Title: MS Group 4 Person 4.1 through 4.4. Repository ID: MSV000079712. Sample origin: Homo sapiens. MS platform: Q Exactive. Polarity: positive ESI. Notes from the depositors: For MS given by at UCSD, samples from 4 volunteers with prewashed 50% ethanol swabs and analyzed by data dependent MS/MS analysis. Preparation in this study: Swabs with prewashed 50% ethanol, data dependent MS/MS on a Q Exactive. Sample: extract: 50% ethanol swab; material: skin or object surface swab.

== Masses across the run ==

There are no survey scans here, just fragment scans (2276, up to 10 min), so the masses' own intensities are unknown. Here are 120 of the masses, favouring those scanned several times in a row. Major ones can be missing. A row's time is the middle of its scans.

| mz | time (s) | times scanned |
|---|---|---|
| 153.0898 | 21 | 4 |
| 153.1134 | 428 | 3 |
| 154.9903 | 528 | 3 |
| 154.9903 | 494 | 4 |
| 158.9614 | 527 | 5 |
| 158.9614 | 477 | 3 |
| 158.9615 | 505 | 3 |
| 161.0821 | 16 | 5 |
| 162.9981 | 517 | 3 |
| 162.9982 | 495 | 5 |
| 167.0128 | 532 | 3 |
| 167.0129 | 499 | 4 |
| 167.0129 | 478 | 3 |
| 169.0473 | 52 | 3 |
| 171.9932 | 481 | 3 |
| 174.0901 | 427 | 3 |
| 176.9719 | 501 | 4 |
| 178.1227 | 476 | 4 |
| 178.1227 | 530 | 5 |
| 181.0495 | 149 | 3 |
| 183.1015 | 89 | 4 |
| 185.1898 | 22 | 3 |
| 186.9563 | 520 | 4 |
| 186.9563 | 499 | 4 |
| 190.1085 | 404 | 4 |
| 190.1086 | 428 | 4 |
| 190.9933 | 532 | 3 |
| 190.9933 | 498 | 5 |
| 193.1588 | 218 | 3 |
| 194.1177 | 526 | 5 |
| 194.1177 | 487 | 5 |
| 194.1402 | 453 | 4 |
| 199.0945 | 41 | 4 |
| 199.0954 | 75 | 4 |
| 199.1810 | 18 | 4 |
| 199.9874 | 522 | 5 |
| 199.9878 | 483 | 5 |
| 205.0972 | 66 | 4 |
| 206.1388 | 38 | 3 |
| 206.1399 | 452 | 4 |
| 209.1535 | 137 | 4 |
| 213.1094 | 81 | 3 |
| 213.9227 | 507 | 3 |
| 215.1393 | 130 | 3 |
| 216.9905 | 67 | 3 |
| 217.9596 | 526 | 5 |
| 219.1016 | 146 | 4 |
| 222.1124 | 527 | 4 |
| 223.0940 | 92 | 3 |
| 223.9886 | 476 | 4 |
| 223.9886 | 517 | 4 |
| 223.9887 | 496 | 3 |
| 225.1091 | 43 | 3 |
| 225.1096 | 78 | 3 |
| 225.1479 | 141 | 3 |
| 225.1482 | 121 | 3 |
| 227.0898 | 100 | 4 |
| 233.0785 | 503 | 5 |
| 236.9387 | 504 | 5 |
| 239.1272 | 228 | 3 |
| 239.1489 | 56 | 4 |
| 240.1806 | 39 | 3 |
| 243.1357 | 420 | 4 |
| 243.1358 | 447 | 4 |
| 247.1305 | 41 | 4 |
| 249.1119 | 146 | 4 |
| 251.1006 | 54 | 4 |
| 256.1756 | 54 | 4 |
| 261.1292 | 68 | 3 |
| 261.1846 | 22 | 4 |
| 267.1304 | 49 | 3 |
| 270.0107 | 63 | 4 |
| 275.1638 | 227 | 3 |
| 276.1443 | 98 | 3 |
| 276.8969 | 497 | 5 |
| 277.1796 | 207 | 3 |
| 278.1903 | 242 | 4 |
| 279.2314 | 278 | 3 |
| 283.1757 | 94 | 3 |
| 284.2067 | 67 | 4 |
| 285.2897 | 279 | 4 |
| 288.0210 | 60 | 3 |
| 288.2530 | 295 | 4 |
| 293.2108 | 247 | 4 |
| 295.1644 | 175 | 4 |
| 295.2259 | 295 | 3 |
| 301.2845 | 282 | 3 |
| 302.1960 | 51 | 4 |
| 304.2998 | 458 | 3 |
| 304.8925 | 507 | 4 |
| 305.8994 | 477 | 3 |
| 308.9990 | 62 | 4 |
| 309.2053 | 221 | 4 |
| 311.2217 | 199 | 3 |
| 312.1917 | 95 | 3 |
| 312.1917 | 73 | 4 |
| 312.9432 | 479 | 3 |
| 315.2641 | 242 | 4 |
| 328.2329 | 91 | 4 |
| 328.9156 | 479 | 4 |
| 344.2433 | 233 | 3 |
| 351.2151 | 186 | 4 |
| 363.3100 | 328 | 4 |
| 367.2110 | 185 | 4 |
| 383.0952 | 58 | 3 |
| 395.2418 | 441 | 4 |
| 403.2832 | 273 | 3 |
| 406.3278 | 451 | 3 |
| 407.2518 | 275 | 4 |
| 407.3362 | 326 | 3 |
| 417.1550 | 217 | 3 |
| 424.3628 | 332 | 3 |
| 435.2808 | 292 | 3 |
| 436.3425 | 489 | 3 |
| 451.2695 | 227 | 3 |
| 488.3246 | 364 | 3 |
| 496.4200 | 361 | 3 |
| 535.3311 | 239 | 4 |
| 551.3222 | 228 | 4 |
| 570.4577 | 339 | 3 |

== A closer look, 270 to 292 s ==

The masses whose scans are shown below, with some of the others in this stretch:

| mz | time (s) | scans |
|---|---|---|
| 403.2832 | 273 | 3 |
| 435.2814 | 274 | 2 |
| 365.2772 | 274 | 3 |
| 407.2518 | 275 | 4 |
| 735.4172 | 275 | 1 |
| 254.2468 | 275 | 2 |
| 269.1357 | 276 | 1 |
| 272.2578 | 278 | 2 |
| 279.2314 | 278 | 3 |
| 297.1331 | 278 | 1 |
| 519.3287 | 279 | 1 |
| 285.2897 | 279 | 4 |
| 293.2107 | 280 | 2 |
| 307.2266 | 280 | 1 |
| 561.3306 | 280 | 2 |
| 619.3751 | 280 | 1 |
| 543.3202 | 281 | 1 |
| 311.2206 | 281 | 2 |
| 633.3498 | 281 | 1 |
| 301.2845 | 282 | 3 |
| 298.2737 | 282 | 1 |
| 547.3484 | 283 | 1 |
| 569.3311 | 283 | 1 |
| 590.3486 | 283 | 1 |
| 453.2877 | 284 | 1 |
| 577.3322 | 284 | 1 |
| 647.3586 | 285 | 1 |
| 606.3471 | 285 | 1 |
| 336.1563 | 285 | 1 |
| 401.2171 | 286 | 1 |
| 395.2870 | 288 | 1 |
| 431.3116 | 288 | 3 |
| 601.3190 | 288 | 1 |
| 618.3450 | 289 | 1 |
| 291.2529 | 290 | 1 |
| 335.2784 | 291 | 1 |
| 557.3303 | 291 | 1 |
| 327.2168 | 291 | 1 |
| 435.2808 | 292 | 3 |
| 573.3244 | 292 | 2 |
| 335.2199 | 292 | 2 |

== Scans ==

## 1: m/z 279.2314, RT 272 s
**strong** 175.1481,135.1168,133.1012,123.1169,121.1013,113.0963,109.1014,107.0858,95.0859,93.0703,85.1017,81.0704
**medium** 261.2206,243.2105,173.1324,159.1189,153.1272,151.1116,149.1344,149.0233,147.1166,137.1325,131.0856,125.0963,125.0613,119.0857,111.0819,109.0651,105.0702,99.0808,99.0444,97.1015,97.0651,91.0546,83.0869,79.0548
Level 3: C18H30O2 | [M+H]+ | FA 18:3 or isomer. (fatty acid).
Peak assignments:
- m/z 261.2206 C18H29O+ (H2O lost)
- m/z 243.2105 C18H27+ (2 H2O lost)
- m/z 151.1116 C10H15O+
- m/z 147.1166 C11H15+
- m/z 137.1325 C10H17+
- m/z 135.1168 C10H15+
- m/z 133.1012 C10H13+
- m/z 131.0856 C10H11+
- m/z 123.1169 C9H15+
- m/z 121.1013 C9H13+
- m/z 119.0857 C9H11+
- m/z 109.1014 C8H13+
- m/z 109.0651 C7H9O+
- m/z 107.0858 C8H11+
- m/z 105.0702 C8H9+
- m/z 99.0808 C6H11O+
- m/z 97.1015 C7H13+
- m/z 97.0651 C6H9O+
- m/z 95.0859 C7H11+
- m/z 93.0703 C7H9+
- m/z 91.0546 C7H7+
- m/z 81.0704 C6H9+
- m/z 79.0548 C6H7+

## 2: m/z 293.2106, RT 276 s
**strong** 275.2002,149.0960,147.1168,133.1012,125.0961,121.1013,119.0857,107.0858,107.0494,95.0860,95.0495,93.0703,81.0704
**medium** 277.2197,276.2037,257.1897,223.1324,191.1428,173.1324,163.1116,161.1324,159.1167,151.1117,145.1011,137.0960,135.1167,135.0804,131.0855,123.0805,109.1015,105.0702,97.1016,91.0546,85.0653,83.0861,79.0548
Ion formula C18H29O3+; adduct and structure open. Class: Fatty Acyls.
Peak assignments:
- m/z 275.2002 C18H27O2+ (H2O lost)
- m/z 257.1897 C18H25O+ (2 H2O lost)
- m/z 223.1324 C13H19O3+ (C5H10 lost)
- m/z 191.1428 C13H19O+
- m/z 173.1324 C13H17+
- m/z 163.1116 C11H15O+
- m/z 161.1324 C12H17+
- m/z 159.1167 C12H15+
- m/z 151.1117 C10H15O+
- m/z 149.0960 C10H13O+
- m/z 147.1168 C11H15+
- m/z 145.1011 C11H13+
- m/z 137.0960 C9H13O+
- m/z 135.1167 C10H15+
- m/z 135.0804 C9H11O+
- m/z 133.1012 C10H13+
- m/z 131.0855 C10H11+
- m/z 125.0961 C8H13O+
- m/z 123.0805 C8H11O+
- m/z 121.1013 C9H13+
- m/z 119.0857 C9H11+
- m/z 109.1015 C8H13+
- m/z 107.0858 C8H11+
- m/z 107.0494 C7H7O+
- m/z 105.0702 C8H9+
- m/z 97.1016 C7H13+
- m/z 95.0860 C7H11+
- m/z 95.0495 C6H7O+
- m/z 93.0703 C7H9+
- m/z 91.0546 C7H7+
- m/z 85.0653 C5H9O+
- m/z 83.0861 C6H11+
- m/z 81.0704 C6H9+
- m/z 79.0548 C6H7+

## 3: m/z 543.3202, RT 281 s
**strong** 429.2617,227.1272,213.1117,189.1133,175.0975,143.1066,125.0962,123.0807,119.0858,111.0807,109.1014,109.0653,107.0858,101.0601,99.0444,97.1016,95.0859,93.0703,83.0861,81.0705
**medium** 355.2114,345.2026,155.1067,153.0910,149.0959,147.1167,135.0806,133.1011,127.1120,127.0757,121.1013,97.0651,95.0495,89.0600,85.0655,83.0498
Formula candidates: C27H48N2O7P+, score 0.10. By mass alone: 155.1067 C9H15O2+, 147.1167 C11H15+, 135.0806 C9H11O+, 133.1011 C10H13+, 127.1120 C8H15O+, 127.0757 C7H11O2+, 125.0962 C8H13O+, 123.0807 C8H11O+, 121.1013 C9H13+, 119.0858 C9H11+, 111.0807 C7H11O+, 109.1014 C8H13+, 109.0653 C7H9O+, 107.0858 C8H11+, 101.0601 C5H9O2+, 99.0444 C5H7O2+, 97.1016 C7H13+, 97.0651 C6H9O+, 95.0859 C7H11+, 95.0495 C6H7O+, 93.0703 C7H9+, 89.0600 C4H9O2+, 85.0655 C5H9O+, 83.0861 C6H11+, 83.0498 C5H7O+, 81.0705 C6H9+. Possible markers: 89.0600 (polyethylene glycol unit).

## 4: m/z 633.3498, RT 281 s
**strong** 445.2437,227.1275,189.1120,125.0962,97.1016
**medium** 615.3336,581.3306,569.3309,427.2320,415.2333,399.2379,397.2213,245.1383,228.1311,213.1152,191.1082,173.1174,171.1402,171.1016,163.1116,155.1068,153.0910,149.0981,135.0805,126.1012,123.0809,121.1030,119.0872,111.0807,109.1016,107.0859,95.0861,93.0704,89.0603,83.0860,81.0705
Formula candidates: C31H53O13+, score 0.25. By mass alone: 173.1174 C9H17O3+, 155.1068 C9H15O2+, 135.0805 C9H11O+, 125.0962 C8H13O+, 123.0809 C8H11O+, 111.0807 C7H11O+, 109.1016 C8H13+, 107.0859 C8H11+, 97.1016 C7H13+, 95.0861 C7H11+, 93.0704 C7H9+, 89.0603 C4H9O2+, 83.0860 C6H11+, 81.0705 C6H9+.

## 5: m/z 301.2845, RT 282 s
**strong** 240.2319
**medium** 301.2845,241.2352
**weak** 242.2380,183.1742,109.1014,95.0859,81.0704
Likely lauramidopropyl dimethylamine oxide, CCCCCCCCCCCC(=O)NCCC[N+](C)(C)[O-] or a close isomer (C17H36N2O2, [M+H]+). Class: Fatty Acyls.
Peak assignments:
- m/z 301.2845 C17H37N2O2+ (precursor)
- m/z 240.2319 C15H30NO+ (C2H7NO lost)

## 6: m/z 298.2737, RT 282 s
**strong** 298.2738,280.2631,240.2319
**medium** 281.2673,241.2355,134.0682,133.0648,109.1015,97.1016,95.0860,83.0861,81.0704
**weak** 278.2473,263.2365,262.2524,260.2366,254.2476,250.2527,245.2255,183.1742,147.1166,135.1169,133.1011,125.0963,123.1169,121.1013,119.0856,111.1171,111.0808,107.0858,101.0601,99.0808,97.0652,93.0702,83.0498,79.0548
Ion formula C18H36NO2+; adduct and structure open.
Peak assignments:
- m/z 298.2738 C18H36NO2+ (precursor)
- m/z 280.2631 C18H34NO+ (H2O lost)
- m/z 263.2365 C18H31O+ (H2O + NH3 lost)
- m/z 254.2476 C16H32NO+ (C2H4O lost)
- m/z 250.2527 C17H32N+ (CH4O2 lost)
- m/z 240.2319 C15H30NO+ (C3H6O lost)
- m/z 125.0963 C8H13O+
- m/z 123.1169 C9H15+
- m/z 121.1013 C9H13+
- m/z 111.1171 C8H15+
- m/z 109.1015 C8H13+
- m/z 107.0858 C8H11+
- m/z 101.0601 C5H9O2+
- m/z 97.1016 C7H13+
- m/z 95.0860 C7H11+
- m/z 93.0702 C7H9+
- m/z 83.0861 C6H11+
- m/z 81.0704 C6H9+

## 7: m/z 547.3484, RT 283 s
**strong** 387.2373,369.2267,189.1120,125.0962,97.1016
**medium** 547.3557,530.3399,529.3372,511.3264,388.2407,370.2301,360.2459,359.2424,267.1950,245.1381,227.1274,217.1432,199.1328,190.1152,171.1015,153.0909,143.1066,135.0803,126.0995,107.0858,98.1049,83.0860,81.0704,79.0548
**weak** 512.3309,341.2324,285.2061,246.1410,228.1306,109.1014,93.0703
Ion C28H51O10+, likely [M+H]+ of C28H50O10; structure open.
Peak assignments:
- m/z 529.3372 C28H49O9+ (H2O lost)
- m/z 511.3264 C28H47O8+ (2 H2O lost)
- m/z 387.2373 C20H35O7+
- m/z 369.2267 C20H33O6+
- m/z 359.2424 C19H35O6+
- m/z 285.2061 C16H29O4+
- m/z 267.1950 C16H27O3+
- m/z 245.1381 C12H21O5+
- m/z 227.1274 C12H19O4+
- m/z 217.1432 C11H21O4+
- m/z 199.1328 C11H19O3+
- m/z 189.1120 C9H17O4+
- m/z 171.1015 C9H15O3+
- m/z 153.0909 C9H13O2+
- m/z 143.1066 C8H15O2+
- m/z 135.0803 C9H11O+
- m/z 125.0962 C8H13O+
- m/z 107.0858 C8H11+
- m/z 97.1016 C7H13+
- m/z 83.0860 C6H11+
- m/z 81.0704 C6H9+
- m/z 79.0548 C6H7+

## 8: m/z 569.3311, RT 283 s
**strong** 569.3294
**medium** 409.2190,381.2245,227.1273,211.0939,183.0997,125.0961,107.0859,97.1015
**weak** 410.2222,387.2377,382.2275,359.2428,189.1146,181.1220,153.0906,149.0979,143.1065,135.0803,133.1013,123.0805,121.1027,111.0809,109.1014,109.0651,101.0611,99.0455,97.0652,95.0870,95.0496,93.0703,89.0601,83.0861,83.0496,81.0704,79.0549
Appears at about the same time as scan 7, and together they fit one molecule, C28H50O10, as [M+H]+ there and [M+Na]+ here. That would make the ion C28H50NaO10+.
Peak assignments:
- m/z 569.3294 C28H50NaO10+ (precursor)
- m/z 409.2190 C20H34NaO7+
- m/z 387.2377 C20H35O7+
- m/z 381.2245 C19H34NaO6+
- m/z 359.2428 C19H35O6+
- m/z 227.1273 C12H19O4+
- m/z 211.0939 C9H16NaO4+
- m/z 183.0997 C8H16NaO3+
- m/z 181.1220 C11H17O2+
- m/z 153.0906 C9H13O2+
- m/z 143.1065 C8H15O2+
- m/z 135.0803 C9H11O+
- m/z 133.1013 C10H13+
- m/z 125.0961 C8H13O+
- m/z 123.0805 C8H11O+
- m/z 111.0809 C7H11O+
- m/z 109.1014 C8H13+
- m/z 109.0651 C7H9O+
- m/z 107.0859 C8H11+
- m/z 97.1015 C7H13+
- m/z 97.0652 C6H9O+
- m/z 95.0496 C6H7O+
- m/z 93.0703 C7H9+
- m/z 89.0601 C4H9O2+
- m/z 83.0861 C6H11+
- m/z 83.0496 C5H7O+
- m/z 81.0704 C6H9+
- m/z 79.0549 C6H7+

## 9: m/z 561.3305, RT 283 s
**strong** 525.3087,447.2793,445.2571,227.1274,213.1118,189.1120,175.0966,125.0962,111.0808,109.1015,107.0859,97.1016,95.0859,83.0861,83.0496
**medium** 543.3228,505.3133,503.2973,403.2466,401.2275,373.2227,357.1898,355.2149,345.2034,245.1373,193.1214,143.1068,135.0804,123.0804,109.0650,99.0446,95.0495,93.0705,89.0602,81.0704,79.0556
Ion formula probably C28H49O11+.
Peak assignments:
- m/z 525.3087 C28H45O9+ (2 H2O lost)
- m/z 445.2571 C26H37O6+
- m/z 373.2227 C19H33O7+
- m/z 357.1898 C18H29O7+
- m/z 227.1274 C12H19O4+
- m/z 213.1118 C11H17O4+
- m/z 189.1120 C9H17O4+
- m/z 175.0966 C8H15O4+
- m/z 143.1068 C8H15O2+
- m/z 135.0804 C9H11O+
- m/z 125.0962 C8H13O+
- m/z 123.0804 C8H11O+
- m/z 111.0808 C7H11O+
- m/z 109.1015 C8H13+
- m/z 109.0650 C7H9O+
- m/z 107.0859 C8H11+
- m/z 99.0446 C5H7O2+
- m/z 97.1016 C7H13+
- m/z 95.0859 C7H11+
- m/z 95.0495 C6H7O+
- m/z 93.0705 C7H9+
- m/z 89.0602 C4H9O2+
- m/z 83.0861 C6H11+
- m/z 83.0496 C5H7O+
- m/z 81.0704 C6H9+

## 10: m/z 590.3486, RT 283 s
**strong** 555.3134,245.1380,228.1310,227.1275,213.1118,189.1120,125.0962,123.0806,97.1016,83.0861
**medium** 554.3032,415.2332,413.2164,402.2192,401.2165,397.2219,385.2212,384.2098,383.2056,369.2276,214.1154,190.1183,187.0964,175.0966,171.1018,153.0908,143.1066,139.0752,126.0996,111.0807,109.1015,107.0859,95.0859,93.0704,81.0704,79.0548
Precursor loses H2O + NH3 to 555.3134. By mass alone: 171.1018 C9H15O3+, 125.0962 C8H13O+, 123.0806 C8H11O+, 111.0807 C7H11O+, 109.1015 C8H13+, 107.0859 C8H11+, 97.1016 C7H13+, 95.0859 C7H11+, 93.0704 C7H9+, 83.0861 C6H11+, 81.0704 C6H9+, 79.0548 C6H7+.

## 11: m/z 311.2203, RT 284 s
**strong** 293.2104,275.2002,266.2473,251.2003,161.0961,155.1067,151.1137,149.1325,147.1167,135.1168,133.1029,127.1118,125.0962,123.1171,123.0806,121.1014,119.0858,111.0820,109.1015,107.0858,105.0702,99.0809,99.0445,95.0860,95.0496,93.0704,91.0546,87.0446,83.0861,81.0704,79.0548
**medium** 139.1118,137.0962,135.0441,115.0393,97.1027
Ion formula C18H31O4+; adduct and structure open. Class: Fatty Acyls.
Peak assignments:
- m/z 293.2104 C18H29O3+ (H2O lost)
- m/z 275.2002 C18H27O2+ (2 H2O lost)
- m/z 251.2003 C16H27O2+ (C2H4O2 lost)
- m/z 161.0961 C11H13O+
- m/z 155.1067 C9H15O2+
- m/z 149.1325 C11H17+
- m/z 147.1167 C11H15+
- m/z 139.1118 C9H15O+
- m/z 137.0962 C9H13O+
- m/z 135.1168 C10H15+
- m/z 135.0441 C8H7O2+
- m/z 127.1118 C8H15O+
- m/z 125.0962 C8H13O+
- m/z 123.1171 C9H15+
- m/z 123.0806 C8H11O+
- m/z 121.1014 C9H13+
- m/z 119.0858 C9H11+
- m/z 115.0393 C5H7O3+
- m/z 109.1015 C8H13+
- m/z 107.0858 C8H11+
- m/z 105.0702 C8H9+
- m/z 99.0809 C6H11O+
- m/z 99.0445 C5H7O2+
- m/z 95.0860 C7H11+
- m/z 95.0496 C6H7O+
- m/z 93.0704 C7H9+
- m/z 91.0546 C7H7+
- m/z 87.0446 C4H7O2+
- m/z 83.0861 C6H11+
- m/z 81.0704 C6H9+
- m/z 79.0548 C6H7+

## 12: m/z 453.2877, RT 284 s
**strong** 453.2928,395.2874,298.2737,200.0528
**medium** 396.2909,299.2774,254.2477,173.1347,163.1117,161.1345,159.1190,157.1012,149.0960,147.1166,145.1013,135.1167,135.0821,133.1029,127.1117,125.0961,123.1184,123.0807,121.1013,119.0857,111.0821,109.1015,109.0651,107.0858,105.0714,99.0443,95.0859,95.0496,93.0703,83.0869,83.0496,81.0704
By mass alone: 157.1012 C12H13+, 147.1166 C11H15+, 145.1013 C11H13+, 135.1167 C10H15+, 125.0961 C8H13O+, 123.0807 C8H11O+, 121.1013 C9H13+, 119.0857 C9H11+, 109.1015 C8H13+, 109.0651 C7H9O+, 107.0858 C8H11+, 99.0443 C5H7O2+, 95.0859 C7H11+, 95.0496 C6H7O+, 93.0703 C7H9+, 83.0496 C5H7O+, 81.0704 C6H9+.

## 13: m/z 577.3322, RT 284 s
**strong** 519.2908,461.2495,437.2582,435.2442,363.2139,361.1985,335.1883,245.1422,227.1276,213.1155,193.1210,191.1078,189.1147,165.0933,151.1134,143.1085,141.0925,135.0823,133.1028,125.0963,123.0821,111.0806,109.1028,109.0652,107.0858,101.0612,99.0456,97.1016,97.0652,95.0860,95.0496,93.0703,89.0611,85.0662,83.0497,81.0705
Ion formula probably C30H50NaO9+. The call may need more than this one scan.

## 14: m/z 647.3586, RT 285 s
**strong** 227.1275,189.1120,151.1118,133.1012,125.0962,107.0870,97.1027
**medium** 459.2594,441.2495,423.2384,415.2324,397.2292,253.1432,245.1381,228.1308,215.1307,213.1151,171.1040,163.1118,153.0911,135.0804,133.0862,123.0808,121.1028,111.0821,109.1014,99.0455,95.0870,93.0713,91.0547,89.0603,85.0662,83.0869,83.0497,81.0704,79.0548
By mass alone: 151.1118 C10H15O+, 133.1012 C10H13+, 133.0862 C6H13O3+, 125.0962 C8H13O+, 123.0808 C8H11O+, 109.1014 C8H13+, 91.0547 C7H7+, 89.0603 C4H9O2+, 83.0497 C5H7O+, 81.0704 C6H9+, 79.0548 C6H7+. Possible markers: 89.0603 (polyethylene glycol unit).

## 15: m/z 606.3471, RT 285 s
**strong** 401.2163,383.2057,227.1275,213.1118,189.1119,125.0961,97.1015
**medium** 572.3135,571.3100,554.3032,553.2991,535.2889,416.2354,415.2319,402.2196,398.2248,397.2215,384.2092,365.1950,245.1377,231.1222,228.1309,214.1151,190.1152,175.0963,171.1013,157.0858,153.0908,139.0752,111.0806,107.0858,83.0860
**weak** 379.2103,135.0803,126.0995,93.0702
Ion formula probably C29H52NO12+.
Peak assignments:
- m/z 571.3100 C29H47O11+ (H2O + NH3 lost)
- m/z 553.2991 C29H45O10+ (2 H2O + NH3 lost)
- m/z 535.2889 C29H43O9+
- m/z 415.2319 C21H35O8+
- m/z 401.2163 C20H33O8+
- m/z 397.2215 C21H33O7+
- m/z 383.2057 C20H31O7+
- m/z 245.1377 C12H21O5+
- m/z 231.1222 C11H19O5+
- m/z 227.1275 C12H19O4+
- m/z 213.1118 C11H17O4+
- m/z 189.1119 C9H17O4+
- m/z 175.0963 C8H15O4+
- m/z 171.1013 C9H15O3+
- m/z 157.0858 C8H13O3+
- m/z 153.0908 C9H13O2+
- m/z 139.0752 C8H11O2+
- m/z 135.0803 C9H11O+
- m/z 125.0961 C8H13O+
- m/z 111.0806 C7H11O+
- m/z 107.0858 C8H11+
- m/z 97.1015 C7H13+
- m/z 83.0860 C6H11+

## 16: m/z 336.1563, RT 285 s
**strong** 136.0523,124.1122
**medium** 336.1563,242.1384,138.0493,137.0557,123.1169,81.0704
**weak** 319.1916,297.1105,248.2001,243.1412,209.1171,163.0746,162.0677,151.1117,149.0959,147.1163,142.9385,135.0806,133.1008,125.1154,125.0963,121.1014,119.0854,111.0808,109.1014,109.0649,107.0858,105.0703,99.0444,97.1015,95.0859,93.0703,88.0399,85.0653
By mass alone: 124.1122 C8H14N+, 123.1169 C9H15+, 81.0704 C6H9+.

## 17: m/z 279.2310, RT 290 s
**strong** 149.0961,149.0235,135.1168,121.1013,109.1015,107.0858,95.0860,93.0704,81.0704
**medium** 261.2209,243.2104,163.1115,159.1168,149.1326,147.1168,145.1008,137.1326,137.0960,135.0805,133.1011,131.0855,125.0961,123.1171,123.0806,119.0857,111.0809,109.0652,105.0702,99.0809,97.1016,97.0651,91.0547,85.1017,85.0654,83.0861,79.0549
FA 18:3, C18H30O2, [M+H]+ (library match). (fatty acid).
Peak assignments:
- m/z 261.2209 C18H29O+ (H2O lost)
- m/z 243.2104 C18H27+ (2 H2O lost)
- m/z 163.1115 C11H15O+
- m/z 149.1326 C11H17+
- m/z 149.0961 C10H13O+
- m/z 147.1168 C11H15+
- m/z 145.1008 C11H13+
- m/z 137.1326 C10H17+
- m/z 135.1168 C10H15+
- m/z 135.0805 C9H11O+
- m/z 133.1011 C10H13+
- m/z 131.0855 C10H11+
- m/z 123.1171 C9H15+
- m/z 123.0806 C8H11O+
- m/z 121.1013 C9H13+
- m/z 119.0857 C9H11+
- m/z 111.0809 C7H11O+
- m/z 109.1015 C8H13+
- m/z 109.0652 C7H9O+
- m/z 107.0858 C8H11+
- m/z 105.0702 C8H9+
- m/z 99.0809 C6H11O+
- m/z 97.1016 C7H13+
- m/z 97.0651 C6H9O+
- m/z 95.0860 C7H11+
- m/z 93.0704 C7H9+
- m/z 91.0547 C7H7+
- m/z 85.0654 C5H9O+
- m/z 83.0861 C6H11+
- m/z 81.0704 C6H9+
- m/z 79.0549 C6H7+

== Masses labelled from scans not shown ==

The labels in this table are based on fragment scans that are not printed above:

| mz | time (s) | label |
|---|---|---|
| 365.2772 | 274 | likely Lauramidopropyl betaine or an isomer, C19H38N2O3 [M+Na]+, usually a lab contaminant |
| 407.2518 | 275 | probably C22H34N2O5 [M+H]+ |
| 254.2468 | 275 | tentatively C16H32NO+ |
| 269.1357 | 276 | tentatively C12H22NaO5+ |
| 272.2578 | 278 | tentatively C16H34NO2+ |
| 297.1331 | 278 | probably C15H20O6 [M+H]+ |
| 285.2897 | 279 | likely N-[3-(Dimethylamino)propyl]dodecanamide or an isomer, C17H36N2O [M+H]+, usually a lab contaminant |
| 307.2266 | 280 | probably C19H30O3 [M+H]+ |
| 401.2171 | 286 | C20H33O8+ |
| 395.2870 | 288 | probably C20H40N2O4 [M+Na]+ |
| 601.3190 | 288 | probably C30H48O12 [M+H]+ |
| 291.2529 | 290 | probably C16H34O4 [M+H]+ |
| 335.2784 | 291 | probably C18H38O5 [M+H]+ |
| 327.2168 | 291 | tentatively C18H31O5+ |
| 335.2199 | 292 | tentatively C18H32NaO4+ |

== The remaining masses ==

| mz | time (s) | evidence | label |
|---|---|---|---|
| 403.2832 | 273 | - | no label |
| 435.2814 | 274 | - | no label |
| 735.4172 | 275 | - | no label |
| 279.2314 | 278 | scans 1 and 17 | putatively FA 18:3, C18H30O2 [M+H]+ |
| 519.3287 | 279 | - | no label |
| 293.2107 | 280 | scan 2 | C18H29O3+ |
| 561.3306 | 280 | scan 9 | tentatively C28H49O11+ |
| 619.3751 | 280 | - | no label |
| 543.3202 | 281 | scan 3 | no label |
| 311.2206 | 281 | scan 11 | C18H31O4+ |
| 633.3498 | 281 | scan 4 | no label |
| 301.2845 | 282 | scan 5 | likely lauramidopropyl dimethylamine oxide or an isomer, C17H36N2O2 [M+H]+, usually a lab contaminant |
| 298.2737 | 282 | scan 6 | C18H36NO2+ |
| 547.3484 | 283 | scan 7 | probably C28H50O10 [M+H]+ |
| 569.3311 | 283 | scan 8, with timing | probably [M+Na]+ of the molecule that gives 547.3484 (C28H50O10) |
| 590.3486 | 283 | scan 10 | no label |
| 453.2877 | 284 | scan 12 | no label |
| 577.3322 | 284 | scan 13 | tentatively C30H50NaO9+ |
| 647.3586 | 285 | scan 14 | no label |
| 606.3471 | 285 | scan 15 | tentatively C29H52NO12+ |
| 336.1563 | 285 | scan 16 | no label |
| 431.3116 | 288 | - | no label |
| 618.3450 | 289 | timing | probably [M+NH4]+ of the molecule that gives 601.3190 (C30H48O12) |
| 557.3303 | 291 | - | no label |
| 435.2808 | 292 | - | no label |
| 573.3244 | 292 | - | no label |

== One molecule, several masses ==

- At 283 s, 2 masses probably come from one molecule, C28H50O10: 547.3484 [M+H]+ and 569.3311 [M+Na]+.
- At 288 s, 2 masses probably come from one molecule, C30H48O12: 601.3190 [M+H]+ and 618.3450 [M+NH4]+.